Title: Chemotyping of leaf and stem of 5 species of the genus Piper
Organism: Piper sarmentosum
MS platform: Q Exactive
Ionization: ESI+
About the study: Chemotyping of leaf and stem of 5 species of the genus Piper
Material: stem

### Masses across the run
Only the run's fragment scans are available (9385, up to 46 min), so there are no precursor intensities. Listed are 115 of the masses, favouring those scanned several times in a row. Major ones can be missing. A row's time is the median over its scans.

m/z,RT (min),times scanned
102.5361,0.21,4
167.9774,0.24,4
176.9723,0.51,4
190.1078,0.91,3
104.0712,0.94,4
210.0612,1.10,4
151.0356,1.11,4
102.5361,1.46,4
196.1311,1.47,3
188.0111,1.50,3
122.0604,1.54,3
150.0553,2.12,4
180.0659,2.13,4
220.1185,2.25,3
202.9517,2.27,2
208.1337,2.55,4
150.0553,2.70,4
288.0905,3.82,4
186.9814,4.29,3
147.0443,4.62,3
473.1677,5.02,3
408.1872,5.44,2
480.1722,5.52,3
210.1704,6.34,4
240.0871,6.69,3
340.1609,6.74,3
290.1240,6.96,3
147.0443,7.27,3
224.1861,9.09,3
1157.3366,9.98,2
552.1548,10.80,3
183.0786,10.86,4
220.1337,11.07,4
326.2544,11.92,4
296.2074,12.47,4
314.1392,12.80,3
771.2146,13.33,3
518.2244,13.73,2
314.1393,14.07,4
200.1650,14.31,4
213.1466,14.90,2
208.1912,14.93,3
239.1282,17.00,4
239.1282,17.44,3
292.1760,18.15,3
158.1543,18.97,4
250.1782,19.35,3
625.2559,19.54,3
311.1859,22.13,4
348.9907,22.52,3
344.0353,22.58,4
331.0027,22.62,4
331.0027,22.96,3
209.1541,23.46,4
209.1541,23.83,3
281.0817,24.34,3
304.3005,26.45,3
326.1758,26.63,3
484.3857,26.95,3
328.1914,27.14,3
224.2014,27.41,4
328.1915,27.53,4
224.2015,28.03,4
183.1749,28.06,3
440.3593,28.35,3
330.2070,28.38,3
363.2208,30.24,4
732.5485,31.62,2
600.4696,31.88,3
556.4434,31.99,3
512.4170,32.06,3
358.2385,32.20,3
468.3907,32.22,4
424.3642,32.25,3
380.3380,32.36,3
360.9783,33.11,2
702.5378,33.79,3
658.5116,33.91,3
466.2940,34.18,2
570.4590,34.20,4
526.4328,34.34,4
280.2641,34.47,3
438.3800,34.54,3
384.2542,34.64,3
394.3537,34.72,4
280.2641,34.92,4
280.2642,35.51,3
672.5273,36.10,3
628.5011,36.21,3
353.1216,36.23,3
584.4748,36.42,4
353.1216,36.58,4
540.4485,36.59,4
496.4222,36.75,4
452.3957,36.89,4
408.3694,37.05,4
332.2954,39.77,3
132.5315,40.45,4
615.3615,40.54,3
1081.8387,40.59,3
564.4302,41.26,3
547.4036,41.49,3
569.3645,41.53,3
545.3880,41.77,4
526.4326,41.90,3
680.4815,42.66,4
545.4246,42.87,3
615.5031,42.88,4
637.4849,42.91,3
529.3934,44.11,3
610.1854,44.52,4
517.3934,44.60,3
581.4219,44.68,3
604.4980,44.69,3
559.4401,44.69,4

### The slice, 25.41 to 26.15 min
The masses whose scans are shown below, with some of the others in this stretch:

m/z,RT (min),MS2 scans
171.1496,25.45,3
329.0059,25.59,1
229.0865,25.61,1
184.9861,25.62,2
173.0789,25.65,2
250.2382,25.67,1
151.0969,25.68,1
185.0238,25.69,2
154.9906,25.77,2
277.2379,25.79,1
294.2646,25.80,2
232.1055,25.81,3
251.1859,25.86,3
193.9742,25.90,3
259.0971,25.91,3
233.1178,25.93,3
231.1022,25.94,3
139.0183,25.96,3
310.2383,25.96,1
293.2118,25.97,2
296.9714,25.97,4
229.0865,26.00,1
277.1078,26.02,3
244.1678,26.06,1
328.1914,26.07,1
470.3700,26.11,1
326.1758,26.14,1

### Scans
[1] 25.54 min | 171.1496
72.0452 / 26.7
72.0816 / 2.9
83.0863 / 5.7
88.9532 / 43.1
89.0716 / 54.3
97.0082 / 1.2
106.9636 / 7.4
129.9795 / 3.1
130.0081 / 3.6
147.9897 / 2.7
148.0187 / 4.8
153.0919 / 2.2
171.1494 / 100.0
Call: Tentatively 3-Cyclohexyl-1,1-dimethylurea, CN(C)C(=O)NC1CCCCC1 (C9H18N2O, [M+H]+). (p = 0.52).
Possible structures for C9H18N2O [M+H]+ (probability):
0.52 3-Cyclohexyl-1,1-dimethylurea, CN(C)C(=O)NC1CCCCC1
0.48 other
Peak assignments:
72.0452 C3H6NO+
72.0816 C4H10N+
83.0863 C6H11+
89.0716 C3H9N2O+
171.1494 C9H19N2O+ precursor

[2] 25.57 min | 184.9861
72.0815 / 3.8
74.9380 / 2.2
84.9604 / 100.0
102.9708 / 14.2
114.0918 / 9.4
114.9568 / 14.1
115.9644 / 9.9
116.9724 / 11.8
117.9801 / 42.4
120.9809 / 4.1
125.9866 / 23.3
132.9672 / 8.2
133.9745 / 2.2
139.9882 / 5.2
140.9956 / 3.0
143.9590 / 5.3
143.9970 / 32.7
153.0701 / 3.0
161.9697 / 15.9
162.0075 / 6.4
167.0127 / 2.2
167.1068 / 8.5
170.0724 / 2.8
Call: Likely inorganic or metal-containing ion. (p = 0.80)

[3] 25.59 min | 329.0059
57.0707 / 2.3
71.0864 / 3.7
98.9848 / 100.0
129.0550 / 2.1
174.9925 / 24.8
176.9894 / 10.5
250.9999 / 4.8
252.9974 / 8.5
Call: Tentative composition C9H19Cl3O4P+. The selected precursor is its M+2 isotope peak.

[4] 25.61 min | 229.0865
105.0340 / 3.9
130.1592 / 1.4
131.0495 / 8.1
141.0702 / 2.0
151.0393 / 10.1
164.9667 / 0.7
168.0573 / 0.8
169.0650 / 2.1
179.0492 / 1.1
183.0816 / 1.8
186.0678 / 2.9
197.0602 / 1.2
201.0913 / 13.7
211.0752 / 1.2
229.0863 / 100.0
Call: [M+H]+ of C14H12O3, probably Desmethoxyyangonin, COc1cc(C=Cc2ccccc2)oc(=O)c1. (p = 0.72). Likely class: Kavalactones.
Possible structures for C14H12O3 [M+H]+ (probability):
0.72 Desmethoxyyangonin, COc1cc(C=Cc2ccccc2)oc(=O)c1
0.11 6-benzoyl-3-methoxycyclohexa-2,4-dien-1-one, COC1=CC(=O)C(C(=O)c2ccccc2)C=C1
0.17 other
Peak assignments:
105.0340 C7H5O+
131.0495 C9H7O+
141.0702 C11H9+
151.0393 C8H7O3+ (*C=Cc1cc(OC)cc(=O)o1)
169.0650 C12H9O+
179.0492 C13H7O+
183.0816 C13H11O+
186.0678 C12H10O2+•
197.0602 C13H9O2+
201.0913 C13H13O2+
211.0752 C14H11O2+
229.0863 C14H13O3+ precursor

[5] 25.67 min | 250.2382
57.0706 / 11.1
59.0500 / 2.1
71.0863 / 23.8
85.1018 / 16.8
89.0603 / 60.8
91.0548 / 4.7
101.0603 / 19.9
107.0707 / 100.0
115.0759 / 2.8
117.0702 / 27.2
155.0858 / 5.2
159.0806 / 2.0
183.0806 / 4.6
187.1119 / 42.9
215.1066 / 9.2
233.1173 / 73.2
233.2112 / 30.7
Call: [M+NH4]+ of C13H28O3; a weak lead is 2-(2-nonoxyethoxy)ethanol, CCCCCCCCCOCCOCCO or something close to it. (p = 0.51). Likely class: Organooxygen compounds.
Possible structures for C13H28O3 [M+NH4]+ (probability):
0.40 2-(2-nonoxyethoxy)ethanol, CCCCCCCCCOCCOCCO
0.08 2-[2-(7-methyloctoxy)ethoxy]ethanol, CC(C)CCCCCCOCCOCCO
0.04 2-[2-(6-methyloctoxy)ethoxy]ethanol, CCC(C)CCCCCOCCOCCO
0.48 other
Peak assignments:
57.0706 C4H9+
71.0863 C5H11+
85.1018 C6H13+
101.0603 C5H9O2+
107.0707 C4H11O3+
233.2112 C13H29O3+

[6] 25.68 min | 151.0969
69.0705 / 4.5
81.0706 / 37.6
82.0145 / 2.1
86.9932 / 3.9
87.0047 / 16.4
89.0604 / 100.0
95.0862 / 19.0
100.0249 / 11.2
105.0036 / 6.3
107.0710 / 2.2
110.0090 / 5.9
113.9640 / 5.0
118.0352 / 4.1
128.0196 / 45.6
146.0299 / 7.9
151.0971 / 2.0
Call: [M+H]+ of C6H14O4, probably Triethylene glycol, OCCOCCOCCO.

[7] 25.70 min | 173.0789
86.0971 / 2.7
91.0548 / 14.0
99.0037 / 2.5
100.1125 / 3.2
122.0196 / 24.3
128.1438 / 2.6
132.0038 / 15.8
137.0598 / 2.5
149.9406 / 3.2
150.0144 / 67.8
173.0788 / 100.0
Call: Composition C6H14NaO4+; not identified further. This ion alone may not settle the call. Some main peaks are unassigned, so the spectrum may be mixed.

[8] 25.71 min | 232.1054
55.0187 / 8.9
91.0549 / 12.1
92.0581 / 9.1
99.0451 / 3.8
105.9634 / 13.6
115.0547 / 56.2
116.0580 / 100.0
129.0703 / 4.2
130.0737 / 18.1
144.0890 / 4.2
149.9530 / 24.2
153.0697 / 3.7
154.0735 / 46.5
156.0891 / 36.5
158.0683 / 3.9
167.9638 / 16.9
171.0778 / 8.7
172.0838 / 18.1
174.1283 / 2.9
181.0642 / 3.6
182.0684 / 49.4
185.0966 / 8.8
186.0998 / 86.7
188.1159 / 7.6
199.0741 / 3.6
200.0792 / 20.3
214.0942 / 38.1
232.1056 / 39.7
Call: Composition C14H15O3+; not identified further. The selected precursor is its M+1 isotope peak.

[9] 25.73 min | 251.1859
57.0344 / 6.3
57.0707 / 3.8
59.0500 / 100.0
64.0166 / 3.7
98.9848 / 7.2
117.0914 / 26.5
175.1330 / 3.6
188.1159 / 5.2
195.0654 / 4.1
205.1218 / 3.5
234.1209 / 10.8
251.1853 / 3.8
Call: [M+H]+ of C12H26O5; a weak lead is Tetrapropylene glycol, CC(O)COC(C)COC(C)COC(C)CO or something close to it. (p = 0.52). Likely class: Organooxygen compounds.
Possible structures for C12H26O5 [M+H]+ (probability):
0.47 Tetrapropylene glycol, CC(O)COC(C)COC(C)COC(C)CO
0.07 CC(O)COCC(C)OC(C)COCC(C)O
0.06 1-[2-[2-(2-hydroxypropoxy)propoxy]propoxy]propan-2-ol, CC(O)COCC(C)OCC(C)OCC(C)O
0.04 3-[3-[3-(3-hydroxypropoxy)propoxy]propoxy]propan-1-ol, OCCCOCCCOCCCOCCCO
0.36 other
Peak assignments:
57.0344 C3H5O+
59.0500 C3H7O+
117.0914 C6H13O2+
251.1853 C12H27O5+ precursor

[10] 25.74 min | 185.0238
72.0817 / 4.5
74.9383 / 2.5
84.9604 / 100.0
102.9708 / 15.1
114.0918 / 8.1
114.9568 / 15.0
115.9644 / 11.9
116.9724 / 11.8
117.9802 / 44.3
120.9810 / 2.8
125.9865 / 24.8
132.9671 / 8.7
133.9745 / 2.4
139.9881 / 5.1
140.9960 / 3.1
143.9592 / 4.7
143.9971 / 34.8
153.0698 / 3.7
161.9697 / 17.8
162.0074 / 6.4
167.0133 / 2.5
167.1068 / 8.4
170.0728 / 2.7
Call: Likely inorganic or metal-containing ion. (p = 0.80)

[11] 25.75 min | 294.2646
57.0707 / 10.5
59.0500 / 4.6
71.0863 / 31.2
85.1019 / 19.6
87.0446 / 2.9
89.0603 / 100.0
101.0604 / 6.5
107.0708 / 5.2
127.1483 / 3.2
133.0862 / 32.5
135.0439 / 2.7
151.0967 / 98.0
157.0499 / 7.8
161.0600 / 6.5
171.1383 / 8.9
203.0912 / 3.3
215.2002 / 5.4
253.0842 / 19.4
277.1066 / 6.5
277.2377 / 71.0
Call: Tentatively 2-[2-(2-nonoxyethoxy)ethoxy]ethanol, CCCCCCCCCOCCOCCOCCO (C15H32O4, [M+NH4]+). (p = 0.64). Likely class: Organooxygen compounds.
Possible structures for C15H32O4 [M+NH4]+ (probability):
0.64 2-[2-(2-nonoxyethoxy)ethoxy]ethanol, CCCCCCCCCOCCOCCOCCO
0.04 2-[2-[2-(7-methyloctoxy)ethoxy]ethoxy]ethanol, CC(C)CCCCCCOCCOCCOCCO
0.32 other
Peak assignments:
57.0707 C4H9+
59.0500 C3H7O+
71.0863 C5H11+
85.1019 C6H13+
101.0604 C5H9O2+
107.0708 C4H11O3+
151.0967 C6H15O4+
215.2002 C13H27O2+
277.2377 C15H33O4+

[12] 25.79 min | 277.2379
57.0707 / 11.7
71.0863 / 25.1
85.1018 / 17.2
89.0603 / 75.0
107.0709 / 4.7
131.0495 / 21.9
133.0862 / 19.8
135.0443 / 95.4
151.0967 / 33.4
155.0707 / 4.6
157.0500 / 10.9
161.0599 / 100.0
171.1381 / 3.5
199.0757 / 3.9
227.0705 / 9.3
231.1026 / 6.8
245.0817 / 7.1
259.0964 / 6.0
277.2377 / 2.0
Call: Appears at about the same time as scan 11, and the two masses fit one molecule, C15H32O4, as [M+NH4]+ there and [M+H]+ here. So this ion is probably C15H33O4+.

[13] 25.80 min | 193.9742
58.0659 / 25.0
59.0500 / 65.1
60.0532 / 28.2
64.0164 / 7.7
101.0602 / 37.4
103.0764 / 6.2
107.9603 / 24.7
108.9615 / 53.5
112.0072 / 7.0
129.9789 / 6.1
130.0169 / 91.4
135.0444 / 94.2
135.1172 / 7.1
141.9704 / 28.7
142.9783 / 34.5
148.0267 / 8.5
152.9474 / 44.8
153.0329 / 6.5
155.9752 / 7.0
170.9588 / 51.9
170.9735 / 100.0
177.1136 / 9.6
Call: No confident match or formula.

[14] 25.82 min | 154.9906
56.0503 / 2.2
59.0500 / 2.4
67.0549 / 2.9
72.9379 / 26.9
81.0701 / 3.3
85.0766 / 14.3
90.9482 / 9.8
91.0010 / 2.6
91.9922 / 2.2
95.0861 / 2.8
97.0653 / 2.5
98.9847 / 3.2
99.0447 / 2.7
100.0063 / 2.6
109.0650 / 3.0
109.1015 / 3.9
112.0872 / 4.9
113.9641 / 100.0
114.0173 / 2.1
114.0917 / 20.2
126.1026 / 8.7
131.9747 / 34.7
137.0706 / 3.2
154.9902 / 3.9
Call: Reads as iron adduct ion (FeC4H7N2O+). (p = 0.96)

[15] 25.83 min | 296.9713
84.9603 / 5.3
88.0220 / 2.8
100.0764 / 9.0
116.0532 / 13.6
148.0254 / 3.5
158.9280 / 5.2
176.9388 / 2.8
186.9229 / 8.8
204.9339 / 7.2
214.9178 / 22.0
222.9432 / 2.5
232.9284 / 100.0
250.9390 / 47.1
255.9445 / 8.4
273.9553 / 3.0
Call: Likely inorganic or metal-containing ion. (p = 0.80)

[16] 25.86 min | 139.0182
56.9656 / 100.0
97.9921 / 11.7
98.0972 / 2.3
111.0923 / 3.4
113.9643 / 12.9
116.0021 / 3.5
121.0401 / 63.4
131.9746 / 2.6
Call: Reads as calcium adduct ion (CaC4H7N2O+). (p = 0.92)

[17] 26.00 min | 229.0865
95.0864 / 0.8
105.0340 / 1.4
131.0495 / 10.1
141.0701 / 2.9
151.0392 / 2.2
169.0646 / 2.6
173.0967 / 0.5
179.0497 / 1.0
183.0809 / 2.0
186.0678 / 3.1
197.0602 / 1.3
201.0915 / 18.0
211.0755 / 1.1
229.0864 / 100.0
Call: [M+H]+, C14H12O3, COc1cc(C=Cc2ccccc2)oc(=O)c1, Desmethoxyyangonin [level 2] No standard was run, so an isomer is possible. Class: Phenylpropanoids and polyketides > Kavalactones.
Peak assignments:
131.0495 C9H7O+
141.0701 C11H9+
169.0646 C12H9O+
173.0967 C12H13O+
179.0497 C13H7O+
183.0809 C13H11O+
186.0678 C12H10O2+•
197.0602 C13H9O2+
201.0915 C13H13O2+
211.0755 C14H11O2+
229.0864 C14H13O3+ precursor

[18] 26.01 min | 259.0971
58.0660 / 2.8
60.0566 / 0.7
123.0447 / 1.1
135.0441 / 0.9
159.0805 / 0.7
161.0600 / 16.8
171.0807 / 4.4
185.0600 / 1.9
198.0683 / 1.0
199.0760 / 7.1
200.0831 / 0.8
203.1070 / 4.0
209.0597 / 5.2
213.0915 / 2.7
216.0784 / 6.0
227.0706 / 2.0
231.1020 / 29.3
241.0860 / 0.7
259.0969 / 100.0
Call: Yangonin, C15H14O4, [M+H]+, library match (level 2). SMILES COc1ccc(C=Cc2cc(OC)cc(=O)o2)cc1 No standard was run, so an isomer is possible. Class: Phenylpropanoids and polyketides > Kavalactones.
Peak assignments:
123.0447 C7H7O2+
135.0441 C8H7O2+
159.0805 C11H11O+
161.0600 C10H9O2+
171.0807 C12H11O+
185.0600 C12H9O2+
199.0760 C13H11O2+
203.1070 C13H15O2+
209.0597 C14H9O2+
213.0915 C14H13O2+
216.0784 C13H12O3+•
227.0706 C14H11O3+
231.1020 C14H15O3+
241.0860 C15H13O3+
259.0969 C15H15O4+ precursor

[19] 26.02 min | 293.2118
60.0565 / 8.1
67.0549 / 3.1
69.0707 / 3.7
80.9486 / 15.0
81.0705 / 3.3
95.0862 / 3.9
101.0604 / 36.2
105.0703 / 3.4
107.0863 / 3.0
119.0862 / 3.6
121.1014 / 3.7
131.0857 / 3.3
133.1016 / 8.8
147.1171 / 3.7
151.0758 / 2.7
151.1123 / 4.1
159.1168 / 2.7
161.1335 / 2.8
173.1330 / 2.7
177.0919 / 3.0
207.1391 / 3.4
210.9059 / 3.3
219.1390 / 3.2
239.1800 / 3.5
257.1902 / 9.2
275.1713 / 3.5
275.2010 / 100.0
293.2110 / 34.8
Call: Composition C18H29O3+; not identified further. (p = 1.00).
Peak assignments:
101.0604 C5H9O2+
133.1016 C10H13+
151.1123 C10H15O+
257.1902 C18H25O+
275.2010 C18H27O2+
293.2110 C18H29O3+ precursor

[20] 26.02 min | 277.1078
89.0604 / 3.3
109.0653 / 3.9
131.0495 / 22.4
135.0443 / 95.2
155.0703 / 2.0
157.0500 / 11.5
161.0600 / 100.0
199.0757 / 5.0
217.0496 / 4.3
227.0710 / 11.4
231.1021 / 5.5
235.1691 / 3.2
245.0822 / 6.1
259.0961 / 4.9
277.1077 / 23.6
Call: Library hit: 7,8-dihydromethysticin; C15H16O5; [M+H]+; COC1=CC(=O)OC(CCc2ccc3c(c2)OCO3)C1. Regioisomers cannot be ruled out by MS2. Belongs to Kavalactones.
Peak assignments:
109.0653 C7H9O+
131.0495 C9H7O+
135.0443 C8H7O2+ methylenedioxybenzyl or methoxybenzoyl
155.0703 C8H11O3+ (*CCC1CC(OC)=CC(=O)O1)
161.0600 C10H9O2+
199.0757 C13H11O2+
217.0496 C12H9O4+
227.0710 C14H11O3+
231.1021 C14H15O3+
245.0822 C14H13O4+
259.0961 C15H15O4+
277.1077 C15H17O5+ precursor

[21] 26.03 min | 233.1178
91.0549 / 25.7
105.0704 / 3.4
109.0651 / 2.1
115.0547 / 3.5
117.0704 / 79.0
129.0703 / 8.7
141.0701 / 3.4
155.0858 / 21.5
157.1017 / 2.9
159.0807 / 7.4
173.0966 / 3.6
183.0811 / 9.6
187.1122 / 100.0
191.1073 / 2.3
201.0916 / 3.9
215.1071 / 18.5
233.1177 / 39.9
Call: [M+H]+, C14H16O3, COC1=CC(=O)OC(CCc2ccccc2)C1, Dihydrokavain [level 2] Regioisomers cannot be ruled out by MS2. Compound class: Kavalactones.
Peak assignments:
91.0549 C7H7+ benzyl/tropylium
105.0704 C8H9+ (*CCc1ccccc1)
109.0651 C7H9O+
115.0547 C9H7+
117.0704 C9H9+
129.0703 C10H9+
141.0701 C11H9+
155.0858 C12H11+
157.1017 C12H13+
159.0807 C11H11O+
173.0966 C12H13O+
183.0811 C13H11O+
187.1122 C13H15O+
191.1073 C12H15O2+
201.0916 C13H13O2+
215.1071 C14H15O2+
233.1177 C14H17O3+ precursor

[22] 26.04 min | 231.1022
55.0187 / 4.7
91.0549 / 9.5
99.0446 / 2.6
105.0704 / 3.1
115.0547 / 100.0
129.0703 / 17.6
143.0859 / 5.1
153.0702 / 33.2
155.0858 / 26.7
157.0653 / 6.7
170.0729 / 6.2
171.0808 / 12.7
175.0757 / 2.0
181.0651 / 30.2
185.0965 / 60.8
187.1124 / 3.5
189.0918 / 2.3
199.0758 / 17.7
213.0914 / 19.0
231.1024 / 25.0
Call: C14H14O3, seen as [M+H]+. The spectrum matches Kawain, COC1=CC(=O)OC(C=Cc2ccccc2)C1 (MSI level 2). Stereochemistry is not determined. Class: Phenylpropanoids and polyketides / Kavalactones.
Peak assignments:
55.0187 C3H3O+
91.0549 C7H7+ benzyl/tropylium
99.0446 C5H7O2+
115.0547 C9H7+
129.0703 C10H9+
143.0859 C11H11+
153.0702 C12H9+
155.0858 C12H11+
157.0653 C11H9O+
171.0808 C12H11O+
175.0757 C11H11O2+
181.0651 C13H9O+
185.0965 C13H13O+
187.1124 C13H15O+
189.0918 C12H13O2+
199.0758 C13H11O2+
213.0914 C14H13O2+
231.1024 C14H15O3+ precursor

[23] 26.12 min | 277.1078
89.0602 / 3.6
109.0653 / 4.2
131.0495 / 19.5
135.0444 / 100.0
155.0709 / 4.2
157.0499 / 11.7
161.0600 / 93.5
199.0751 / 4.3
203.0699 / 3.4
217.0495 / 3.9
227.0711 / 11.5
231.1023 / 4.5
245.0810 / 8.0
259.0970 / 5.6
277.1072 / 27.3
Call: [M+H]+ of 7,8-dihydromethysticin (C15H16O5); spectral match. COC1=CC(=O)OC(CCc2ccc3c(c2)OCO3)C1 Isomers are not excluded. Belongs to Kavalactones.
Peak assignments:
109.0653 C7H9O+
131.0495 C9H7O+
135.0444 C8H7O2+ methylenedioxybenzyl or methoxybenzoyl
155.0709 C8H11O3+ (*CCC1CC(OC)=CC(=O)O1)
161.0600 C10H9O2+
199.0751 C13H11O2+
203.0699 C12H11O3+
217.0495 C12H9O4+
227.0711 C14H11O3+
231.1023 C14H15O3+
245.0810 C14H13O4+
259.0970 C15H15O4+
277.1072 C15H17O5+ precursor

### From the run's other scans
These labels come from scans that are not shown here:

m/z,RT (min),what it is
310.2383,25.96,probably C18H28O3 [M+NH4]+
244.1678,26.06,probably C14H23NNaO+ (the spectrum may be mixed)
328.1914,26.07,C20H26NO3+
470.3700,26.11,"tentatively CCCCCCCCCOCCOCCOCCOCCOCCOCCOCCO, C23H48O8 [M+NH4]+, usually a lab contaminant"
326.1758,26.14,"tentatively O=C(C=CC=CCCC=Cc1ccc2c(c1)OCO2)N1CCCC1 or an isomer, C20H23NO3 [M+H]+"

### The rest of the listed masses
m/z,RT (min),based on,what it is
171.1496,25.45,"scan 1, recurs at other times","tentatively 3-Cyclohexyl-1,1-dimethylurea, C9H18N2O [M+H]+ (perhaps background, or a peak's tail)"
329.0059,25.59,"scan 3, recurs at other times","perhaps an isotope peak of C9H19Cl3O4P+ (perhaps background, or a peak's tail)"
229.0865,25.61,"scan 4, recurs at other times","likely Desmethoxyyangonin, C14H12O3 [M+H]+ (perhaps background, or a peak's tail)"
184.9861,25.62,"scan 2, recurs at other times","probably an inorganic or metal-containing ion (perhaps background, or a peak's tail)"
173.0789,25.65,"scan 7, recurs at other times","probably C6H14NaO4+ (the spectrum may be mixed) (perhaps background, or a peak's tail)"
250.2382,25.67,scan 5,"tentatively 2-(2-nonoxyethoxy)ethanol or an isomer, C13H28O3 [M+NH4]+, usually a lab contaminant"
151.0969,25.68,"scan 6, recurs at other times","likely Triethylene glycol, C6H14O4 [M+H]+, usually a lab contaminant (perhaps background, or a peak's tail)"
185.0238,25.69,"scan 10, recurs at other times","probably an inorganic or metal-containing ion (perhaps background, or a peak's tail)"
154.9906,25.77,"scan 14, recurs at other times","probably an iron adduct ion (perhaps background, or a peak's tail)"
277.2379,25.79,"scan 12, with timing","probably [M+H]+ of the molecule that gives 294.2646 (tentatively 2-[2-(2-nonoxyethoxy)ethoxy]ethanol), usually a lab contaminant"
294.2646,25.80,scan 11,"tentatively 2-[2-(2-nonoxyethoxy)ethoxy]ethanol, C15H32O4 [M+NH4]+, usually a lab contaminant"
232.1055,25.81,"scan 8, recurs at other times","perhaps an isotope peak of C14H15O3+ (perhaps background, or a peak's tail)"
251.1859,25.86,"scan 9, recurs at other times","tentatively Tetrapropylene glycol or an isomer, C12H26O5 [M+H]+, usually a lab contaminant (perhaps background, or a peak's tail)"
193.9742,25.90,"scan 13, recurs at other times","unknown (perhaps background, or a peak's tail)"
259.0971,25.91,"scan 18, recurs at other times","putatively Yangonin, C15H14O4 [M+H]+ (perhaps background, or a peak's tail)"
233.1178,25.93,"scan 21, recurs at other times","putatively Dihydrokavain, C14H16O3 [M+H]+ (perhaps background, or a peak's tail)"
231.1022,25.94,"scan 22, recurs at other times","putatively Kawain, C14H14O3 [M+H]+ (perhaps background, or a peak's tail)"
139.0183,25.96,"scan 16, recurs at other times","probably a calcium adduct ion (perhaps background, or a peak's tail)"
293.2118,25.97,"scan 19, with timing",probably [M+H]+ of the molecule that gives 310.2383 (C18H28O3)
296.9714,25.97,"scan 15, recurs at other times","probably an inorganic or metal-containing ion (perhaps background, or a peak's tail)"
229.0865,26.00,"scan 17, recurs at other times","putatively Desmethoxyyangonin, C14H12O3 [M+H]+ (perhaps background, or a peak's tail)"
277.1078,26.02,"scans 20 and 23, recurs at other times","putatively 7,8-dihydromethysticin, C15H16O5 [M+H]+ (perhaps background, or a peak's tail)"

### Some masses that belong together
- At 25.80 min, 2 masses probably come from one molecule, tentatively 2-[2-(2-nonoxyethoxy)ethoxy]ethanol (C15H32O4), usually a lab contaminant: 294.2646 [M+NH4]+ and 277.2379 [M+H]+.
- At 25.96 min, 2 masses probably come from one molecule, C18H28O3: 310.2383 [M+NH4]+ and 293.2118 [M+H]+.